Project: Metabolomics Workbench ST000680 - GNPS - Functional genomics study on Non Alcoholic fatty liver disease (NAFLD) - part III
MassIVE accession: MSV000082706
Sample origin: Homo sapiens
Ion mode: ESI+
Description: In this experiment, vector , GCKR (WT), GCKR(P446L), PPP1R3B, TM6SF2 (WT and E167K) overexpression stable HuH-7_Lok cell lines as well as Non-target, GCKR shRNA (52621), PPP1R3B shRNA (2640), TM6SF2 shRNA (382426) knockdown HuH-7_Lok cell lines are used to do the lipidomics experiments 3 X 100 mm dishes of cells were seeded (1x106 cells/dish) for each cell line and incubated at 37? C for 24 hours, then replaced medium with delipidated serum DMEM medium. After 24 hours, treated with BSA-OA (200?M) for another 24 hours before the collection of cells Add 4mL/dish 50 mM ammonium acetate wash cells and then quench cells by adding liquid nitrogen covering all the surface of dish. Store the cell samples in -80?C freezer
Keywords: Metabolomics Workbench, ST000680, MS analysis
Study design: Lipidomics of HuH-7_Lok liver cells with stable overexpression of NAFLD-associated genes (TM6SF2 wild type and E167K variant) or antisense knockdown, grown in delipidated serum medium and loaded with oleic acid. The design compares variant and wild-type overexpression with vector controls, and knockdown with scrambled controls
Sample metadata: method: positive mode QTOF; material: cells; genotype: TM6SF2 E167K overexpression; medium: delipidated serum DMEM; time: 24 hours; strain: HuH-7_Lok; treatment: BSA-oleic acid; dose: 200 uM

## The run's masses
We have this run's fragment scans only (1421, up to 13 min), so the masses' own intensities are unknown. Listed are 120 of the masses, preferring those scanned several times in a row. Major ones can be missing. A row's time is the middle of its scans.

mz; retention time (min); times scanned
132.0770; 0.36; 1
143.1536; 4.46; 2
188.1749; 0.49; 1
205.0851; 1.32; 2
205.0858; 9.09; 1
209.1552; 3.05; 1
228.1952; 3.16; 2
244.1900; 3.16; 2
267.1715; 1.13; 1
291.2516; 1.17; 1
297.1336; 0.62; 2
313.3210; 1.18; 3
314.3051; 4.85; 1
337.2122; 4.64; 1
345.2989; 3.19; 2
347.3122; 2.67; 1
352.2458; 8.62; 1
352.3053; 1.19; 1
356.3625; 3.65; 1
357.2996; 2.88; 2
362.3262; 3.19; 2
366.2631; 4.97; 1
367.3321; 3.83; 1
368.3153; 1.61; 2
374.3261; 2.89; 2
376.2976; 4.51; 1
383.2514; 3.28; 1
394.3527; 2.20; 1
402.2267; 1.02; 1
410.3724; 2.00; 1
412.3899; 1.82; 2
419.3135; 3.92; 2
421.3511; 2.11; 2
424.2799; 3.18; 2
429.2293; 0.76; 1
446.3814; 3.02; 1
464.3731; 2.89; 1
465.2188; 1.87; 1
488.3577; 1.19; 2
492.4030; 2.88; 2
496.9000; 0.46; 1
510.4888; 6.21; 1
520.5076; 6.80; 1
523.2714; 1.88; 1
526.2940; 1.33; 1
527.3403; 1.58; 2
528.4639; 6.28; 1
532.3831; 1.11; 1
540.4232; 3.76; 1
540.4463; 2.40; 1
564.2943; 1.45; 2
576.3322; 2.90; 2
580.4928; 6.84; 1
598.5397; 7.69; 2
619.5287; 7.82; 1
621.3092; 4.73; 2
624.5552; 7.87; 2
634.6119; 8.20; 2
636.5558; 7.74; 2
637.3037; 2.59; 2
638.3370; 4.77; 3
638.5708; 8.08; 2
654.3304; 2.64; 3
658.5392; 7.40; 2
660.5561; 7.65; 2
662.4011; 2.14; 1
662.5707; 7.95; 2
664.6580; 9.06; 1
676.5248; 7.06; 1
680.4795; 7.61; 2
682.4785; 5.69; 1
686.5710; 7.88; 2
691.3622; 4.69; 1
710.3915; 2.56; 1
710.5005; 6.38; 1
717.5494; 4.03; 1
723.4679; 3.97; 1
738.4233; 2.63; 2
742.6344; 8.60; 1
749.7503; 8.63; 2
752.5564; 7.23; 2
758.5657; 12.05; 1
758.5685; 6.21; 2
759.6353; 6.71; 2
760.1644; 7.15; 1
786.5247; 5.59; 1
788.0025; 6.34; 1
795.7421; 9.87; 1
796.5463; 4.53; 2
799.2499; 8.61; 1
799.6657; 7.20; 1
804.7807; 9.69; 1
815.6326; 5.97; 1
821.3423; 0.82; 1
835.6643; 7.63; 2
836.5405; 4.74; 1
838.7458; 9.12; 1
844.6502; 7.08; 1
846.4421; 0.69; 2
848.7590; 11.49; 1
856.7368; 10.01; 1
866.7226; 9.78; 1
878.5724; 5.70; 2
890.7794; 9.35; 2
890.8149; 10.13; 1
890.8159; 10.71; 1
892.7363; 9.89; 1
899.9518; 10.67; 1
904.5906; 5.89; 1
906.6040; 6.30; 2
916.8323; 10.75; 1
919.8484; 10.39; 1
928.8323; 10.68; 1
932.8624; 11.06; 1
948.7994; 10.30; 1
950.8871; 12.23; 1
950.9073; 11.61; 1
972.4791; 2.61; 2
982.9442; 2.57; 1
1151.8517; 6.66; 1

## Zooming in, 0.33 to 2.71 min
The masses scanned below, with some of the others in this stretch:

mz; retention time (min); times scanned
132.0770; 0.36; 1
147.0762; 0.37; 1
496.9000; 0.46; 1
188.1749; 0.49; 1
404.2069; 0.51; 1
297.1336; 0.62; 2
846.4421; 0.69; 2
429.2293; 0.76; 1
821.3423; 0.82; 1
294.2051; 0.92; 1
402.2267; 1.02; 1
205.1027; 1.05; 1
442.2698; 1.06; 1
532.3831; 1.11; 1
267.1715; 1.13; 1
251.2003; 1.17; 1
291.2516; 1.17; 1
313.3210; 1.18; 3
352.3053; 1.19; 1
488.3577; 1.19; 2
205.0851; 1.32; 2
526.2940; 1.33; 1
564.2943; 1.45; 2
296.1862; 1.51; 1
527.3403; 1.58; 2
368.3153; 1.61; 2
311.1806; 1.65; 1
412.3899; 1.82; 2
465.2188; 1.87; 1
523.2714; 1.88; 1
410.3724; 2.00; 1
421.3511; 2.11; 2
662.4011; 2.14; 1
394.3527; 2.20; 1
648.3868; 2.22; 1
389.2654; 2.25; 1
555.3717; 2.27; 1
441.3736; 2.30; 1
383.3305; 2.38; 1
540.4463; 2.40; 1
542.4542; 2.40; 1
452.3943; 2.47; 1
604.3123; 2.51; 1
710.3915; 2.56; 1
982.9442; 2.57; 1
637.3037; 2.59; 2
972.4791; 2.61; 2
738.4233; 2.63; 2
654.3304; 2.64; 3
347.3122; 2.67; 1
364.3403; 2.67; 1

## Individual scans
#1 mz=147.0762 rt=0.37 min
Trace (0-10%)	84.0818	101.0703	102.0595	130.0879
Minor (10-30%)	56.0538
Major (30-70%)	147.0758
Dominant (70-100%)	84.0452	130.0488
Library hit: Glutamine; C5H10N2O3; [M+H]+; N=C(O)CCC(N)C(=O)O.
Peak assignments:
- 84.0452: C4H6NO+
- 101.0703: C4H9N2O+
- 130.0488: C5H8NO3+
- 147.0758: C5H11N2O3+ precursor

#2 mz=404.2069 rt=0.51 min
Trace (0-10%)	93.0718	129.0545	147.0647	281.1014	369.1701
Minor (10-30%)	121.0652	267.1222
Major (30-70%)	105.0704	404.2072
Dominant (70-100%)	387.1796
Ion C22H30NO6+, likely [M+NH4]+ of C22H26O6; structure open.
Peak assignments:
- 105.0704: C8H9+
- 121.0652: C8H9O+
- 129.0545: C6H9O3+
- 147.0647: C6H11O4+
- 267.1222: C14H19O5+
- 387.1796: C22H27O6+
- 404.2072: C22H30NO6+ precursor
Chance of each structure for C22H26O6 [M+NH4]+:
- Cc1ccc(C2OC3COC(c4ccc(C)cc4)OC3C(C(O)CO)O2)cc1 0.47
- Cc1cccc(C2OC3COC(c4cccc(C)c4)OC3C(C(O)CO)O2)c1 0.06
- Cc1ccccc1C1OC2COC(c3ccccc3C)OC2C(C(O)CO)O1 0.05
- Cc1ccc(C2OCC(C3OC(c4ccc(C)cc4)OC3C(O)CO)O2)cc1 0.04
- none of these 0.38

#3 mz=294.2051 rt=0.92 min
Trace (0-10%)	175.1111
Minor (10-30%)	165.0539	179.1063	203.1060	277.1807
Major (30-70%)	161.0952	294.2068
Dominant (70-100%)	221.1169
The ion is C17H28NO3+.
Peak assignments:
- 161.0952: C11H13O+
- 165.0539: C9H9O3+
- 175.1111: C12H15O+
- 179.1063: C11H15O2+
- 221.1169: C13H17O3+
- 277.1807: C17H25O3+
- 294.2068: C17H28NO3+ precursor

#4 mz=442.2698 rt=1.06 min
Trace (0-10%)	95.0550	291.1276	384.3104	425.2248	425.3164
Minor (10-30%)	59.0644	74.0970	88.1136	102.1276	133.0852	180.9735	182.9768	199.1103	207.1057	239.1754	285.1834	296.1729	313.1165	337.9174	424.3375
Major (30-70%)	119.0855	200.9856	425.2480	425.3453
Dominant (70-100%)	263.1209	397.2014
Low-mass fragments fit 119.0855 C9H11+, 102.1276 C6H16N+, 74.0970 C4H12N+.

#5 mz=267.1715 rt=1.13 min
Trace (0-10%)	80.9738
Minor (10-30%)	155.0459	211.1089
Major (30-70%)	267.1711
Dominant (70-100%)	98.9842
C12H27O4P, seen as [M+H]+; assigned to Tributyl phosphate, CCCCOP(=O)(OCCCC)OCCCC.
Peak assignments:
- 80.9738: H2O3P+
- 98.9842: H4O4P+
- 155.0459: C4H12O4P+
- 211.1089: C8H20O4P+ from *OP(=O)(OCCCC)OCCCC
- 267.1711: C12H28O4P+ precursor
Chance of each structure for C12H27O4P [M+H]+:
- Tributyl phosphate, CCCCOP(=O)(OCCCC)OCCCC 0.92
- none of these 0.08

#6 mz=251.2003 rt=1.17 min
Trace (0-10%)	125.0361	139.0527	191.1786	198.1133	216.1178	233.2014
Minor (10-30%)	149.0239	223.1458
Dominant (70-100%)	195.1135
Best ion formula, uncertain: C16H27O2+. Much of the strong signal is not assigned to this ion.

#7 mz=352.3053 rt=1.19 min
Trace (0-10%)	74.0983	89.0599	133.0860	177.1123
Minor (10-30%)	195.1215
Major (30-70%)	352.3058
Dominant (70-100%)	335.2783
Ion C18H42NO5+, likely [M+NH4]+ of C18H38O5; structure open.
Peak assignments:
- 195.1215: C8H19O5+
- 335.2783: C18H39O5+
- 352.3058: C18H42NO5+ precursor
Chance of each structure for C18H38O5 [M+NH4]+:
- 2-[2-[2-(2-decoxyethoxy)ethoxy]ethoxy]ethanol, CCCCCCCCCCOCCOCCOCCOCCO 0.49
- 2-[2-[2-[2-(8-methylnonoxy)ethoxy]ethoxy]ethoxy]ethanol, CC(C)CCCCCCCOCCOCCOCCOCCO 0.04
- none of these 0.47

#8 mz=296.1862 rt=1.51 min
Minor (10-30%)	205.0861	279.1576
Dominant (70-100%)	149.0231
Likely Dibutyl phthalate, CCCCOC(=O)c1ccccc1C(=O)OCCCC or a close isomer (C16H22O4, [M+NH4]+).
Peak assignments:
- 149.0231: C8H5O3+
- 279.1576: C16H23O4+
Chance of each structure for C16H22O4 [M+NH4]+:
- Dibutyl phthalate, CCCCOC(=O)c1ccccc1C(=O)OCCCC 0.45
- Diisobutyl phthalate, CC(C)COC(=O)c1ccccc1C(=O)OCC(C)C 0.03
- none of these 0.52

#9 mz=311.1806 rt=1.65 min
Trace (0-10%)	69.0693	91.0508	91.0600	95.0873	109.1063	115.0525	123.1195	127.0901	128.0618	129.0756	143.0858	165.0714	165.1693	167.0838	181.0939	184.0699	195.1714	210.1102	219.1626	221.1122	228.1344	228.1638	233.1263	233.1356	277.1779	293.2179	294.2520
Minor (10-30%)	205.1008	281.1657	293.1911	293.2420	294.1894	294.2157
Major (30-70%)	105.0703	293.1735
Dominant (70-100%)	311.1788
Low-mass fragments fit 105.0703 C8H9+, 69.0693 C5H9+.

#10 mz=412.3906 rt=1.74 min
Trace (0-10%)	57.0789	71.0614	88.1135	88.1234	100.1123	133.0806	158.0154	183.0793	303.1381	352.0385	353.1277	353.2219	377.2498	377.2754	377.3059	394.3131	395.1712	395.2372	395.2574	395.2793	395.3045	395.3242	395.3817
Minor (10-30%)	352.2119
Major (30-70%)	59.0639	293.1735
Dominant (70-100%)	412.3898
Low-mass fragments fit 100.1123 C6H14N+, 71.0614 C3H7N2+.

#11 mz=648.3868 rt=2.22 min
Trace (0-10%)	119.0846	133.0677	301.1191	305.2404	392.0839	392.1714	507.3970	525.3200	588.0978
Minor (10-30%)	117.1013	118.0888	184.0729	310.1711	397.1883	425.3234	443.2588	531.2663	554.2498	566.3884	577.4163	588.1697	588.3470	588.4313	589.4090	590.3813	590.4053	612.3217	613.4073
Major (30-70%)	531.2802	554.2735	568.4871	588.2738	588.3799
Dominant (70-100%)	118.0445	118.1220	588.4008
Low-mass fragments fit 118.1220 C6H16NO+, 117.1013 C5H13N2O+.

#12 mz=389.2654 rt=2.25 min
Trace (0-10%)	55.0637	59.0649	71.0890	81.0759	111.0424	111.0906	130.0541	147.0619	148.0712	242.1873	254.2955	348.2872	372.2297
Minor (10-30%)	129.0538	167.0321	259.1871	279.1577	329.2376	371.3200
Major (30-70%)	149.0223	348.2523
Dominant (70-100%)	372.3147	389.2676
Best ion formula, uncertain: C24H37O4+. A better scan would help confirm this.

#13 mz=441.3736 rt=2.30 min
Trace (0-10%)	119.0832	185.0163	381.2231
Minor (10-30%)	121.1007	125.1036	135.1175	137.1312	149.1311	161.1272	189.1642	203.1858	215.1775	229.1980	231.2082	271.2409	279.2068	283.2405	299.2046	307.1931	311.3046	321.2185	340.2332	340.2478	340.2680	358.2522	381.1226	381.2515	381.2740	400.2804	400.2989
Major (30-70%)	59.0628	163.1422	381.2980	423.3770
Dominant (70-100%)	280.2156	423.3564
Low-mass fragments fit 135.1175 C10H15+, 121.1007 C9H13+.

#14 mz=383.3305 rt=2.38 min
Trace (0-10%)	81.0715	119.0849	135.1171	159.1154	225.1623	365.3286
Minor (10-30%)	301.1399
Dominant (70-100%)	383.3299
Low-mass fragments fit 135.1171 C10H15+, 119.0849 C9H11+.

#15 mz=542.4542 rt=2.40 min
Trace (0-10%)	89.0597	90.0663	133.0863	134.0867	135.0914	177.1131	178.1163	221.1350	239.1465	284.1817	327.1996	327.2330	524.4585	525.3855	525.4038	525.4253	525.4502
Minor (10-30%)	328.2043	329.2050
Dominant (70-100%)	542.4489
Best ion formula, uncertain: C28H62NO8+. The selected precursor is its M+2 isotope peak.

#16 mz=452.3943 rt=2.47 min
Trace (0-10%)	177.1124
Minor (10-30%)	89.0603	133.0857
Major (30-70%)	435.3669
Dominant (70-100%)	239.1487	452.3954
Ion C24H54NO6+, likely [M+NH4]+ of C24H50O6; structure open.
Peak assignments:
- 239.1487: C10H23O6+
- 435.3669: C24H51O6+
- 452.3954: C24H54NO6+ precursor
Chance of each structure for C24H50O6 [M+NH4]+:
- CCCCCCCCCCCCCCOCCOCCOCCOCCOCCO 0.43
- CCCCCCCCCCCCC(C)OCCOCCOCCOCCOCCO (in silico) 0.05
- none of these 0.52

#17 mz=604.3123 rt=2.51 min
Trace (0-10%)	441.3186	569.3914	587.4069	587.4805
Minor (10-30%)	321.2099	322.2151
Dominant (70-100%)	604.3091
Formula candidates: C29H50NO10S+, score 0.10.

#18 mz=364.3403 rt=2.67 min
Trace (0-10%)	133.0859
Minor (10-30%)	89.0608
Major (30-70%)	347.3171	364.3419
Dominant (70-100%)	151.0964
Likely 2-[2-(2-tetradecoxyethoxy)ethoxy]ethanol, CCCCCCCCCCCCCCOCCOCCOCCO or a close isomer (C20H42O4, [M+NH4]+). Likely class: Organooxygen compounds.
Peak assignments:
- 151.0964: C6H15O4+
- 347.3171: C20H43O4+
- 364.3419: C20H46NO4+ precursor

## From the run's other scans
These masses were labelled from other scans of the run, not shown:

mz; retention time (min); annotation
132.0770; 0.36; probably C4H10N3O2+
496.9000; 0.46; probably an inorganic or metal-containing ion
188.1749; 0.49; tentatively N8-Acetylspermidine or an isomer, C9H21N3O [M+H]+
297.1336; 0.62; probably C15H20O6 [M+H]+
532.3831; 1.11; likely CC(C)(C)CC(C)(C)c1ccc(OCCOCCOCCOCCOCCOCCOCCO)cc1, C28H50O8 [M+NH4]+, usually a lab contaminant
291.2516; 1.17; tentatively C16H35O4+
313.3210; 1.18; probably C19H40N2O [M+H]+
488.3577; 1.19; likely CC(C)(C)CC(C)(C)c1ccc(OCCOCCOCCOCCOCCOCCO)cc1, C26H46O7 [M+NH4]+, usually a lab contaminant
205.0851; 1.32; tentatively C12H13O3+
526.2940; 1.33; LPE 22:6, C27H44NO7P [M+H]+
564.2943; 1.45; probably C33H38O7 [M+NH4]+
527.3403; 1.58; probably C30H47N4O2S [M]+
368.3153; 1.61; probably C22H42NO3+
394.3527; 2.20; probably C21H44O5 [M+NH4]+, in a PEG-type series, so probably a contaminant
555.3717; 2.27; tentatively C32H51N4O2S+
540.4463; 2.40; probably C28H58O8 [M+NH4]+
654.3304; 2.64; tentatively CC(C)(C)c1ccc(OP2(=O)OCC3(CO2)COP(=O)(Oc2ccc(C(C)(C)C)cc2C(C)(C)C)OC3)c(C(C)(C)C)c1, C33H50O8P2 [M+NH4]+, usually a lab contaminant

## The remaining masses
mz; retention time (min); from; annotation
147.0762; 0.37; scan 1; putatively Glutamine, C5H10N2O3 [M+H]+
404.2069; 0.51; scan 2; probably C22H26O6 [M+NH4]+
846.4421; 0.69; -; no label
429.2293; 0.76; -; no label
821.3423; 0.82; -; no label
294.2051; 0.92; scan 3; C17H28NO3+
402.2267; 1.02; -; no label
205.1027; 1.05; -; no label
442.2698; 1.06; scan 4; no label
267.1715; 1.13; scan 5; Tributyl phosphate, C12H27O4P [M+H]+, usually a lab contaminant
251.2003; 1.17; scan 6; tentatively C16H27O2+ (the spectrum may be mixed)
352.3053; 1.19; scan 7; probably C18H38O5 [M+NH4]+, in a PEG-type series, so probably a contaminant
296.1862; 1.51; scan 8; likely Dibutyl phthalate or an isomer, C16H22O4 [M+NH4]+, usually a lab contaminant
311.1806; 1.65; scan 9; no label
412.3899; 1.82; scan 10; no label
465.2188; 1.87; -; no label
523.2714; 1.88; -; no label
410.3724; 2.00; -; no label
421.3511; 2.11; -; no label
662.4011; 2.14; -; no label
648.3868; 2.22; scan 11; no label
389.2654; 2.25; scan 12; tentatively C24H37O4+
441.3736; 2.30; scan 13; no label
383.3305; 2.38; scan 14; no label
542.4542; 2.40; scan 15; perhaps an isotope peak of C28H62NO8+
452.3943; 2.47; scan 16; probably C24H50O6 [M+NH4]+
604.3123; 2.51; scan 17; no label
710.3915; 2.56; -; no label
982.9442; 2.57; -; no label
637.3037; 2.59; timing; probably [M+H]+ of the molecule that gives 654.3304 (C33H50O8P2), usually a lab contaminant
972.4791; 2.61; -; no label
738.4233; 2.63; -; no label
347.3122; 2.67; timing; probably [M+H]+ of the molecule that gives 364.3403 (likely 2-[2-(2-tetradecoxyethoxy)ethoxy]ethanol or an isomer), usually a lab contaminant
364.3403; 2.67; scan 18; likely 2-[2-(2-tetradecoxyethoxy)ethoxy]ethanol or an isomer, C20H42O4 [M+NH4]+, usually a lab contaminant

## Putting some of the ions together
- At 2.64 min, 2 masses probably come from one molecule, tentatively CC(C)(C)c1ccc(OP2(=O)OCC3(CO2)COP(=O)(Oc2ccc(C(C)(C)C)cc2C(C)(C)C)OC3)c(C(C)(C)C)c1 (C33H50O8P2), usually a lab contaminant: 654.3304 [M+NH4]+ and 637.3037 [M+H]+.
- At 2.67 min, 2 masses probably come from one molecule, likely 2-[2-(2-tetradecoxyethoxy)ethoxy]ethanol or an isomer (C20H42O4), usually a lab contaminant: 364.3403 [M+NH4]+ and 347.3122 [M+H]+.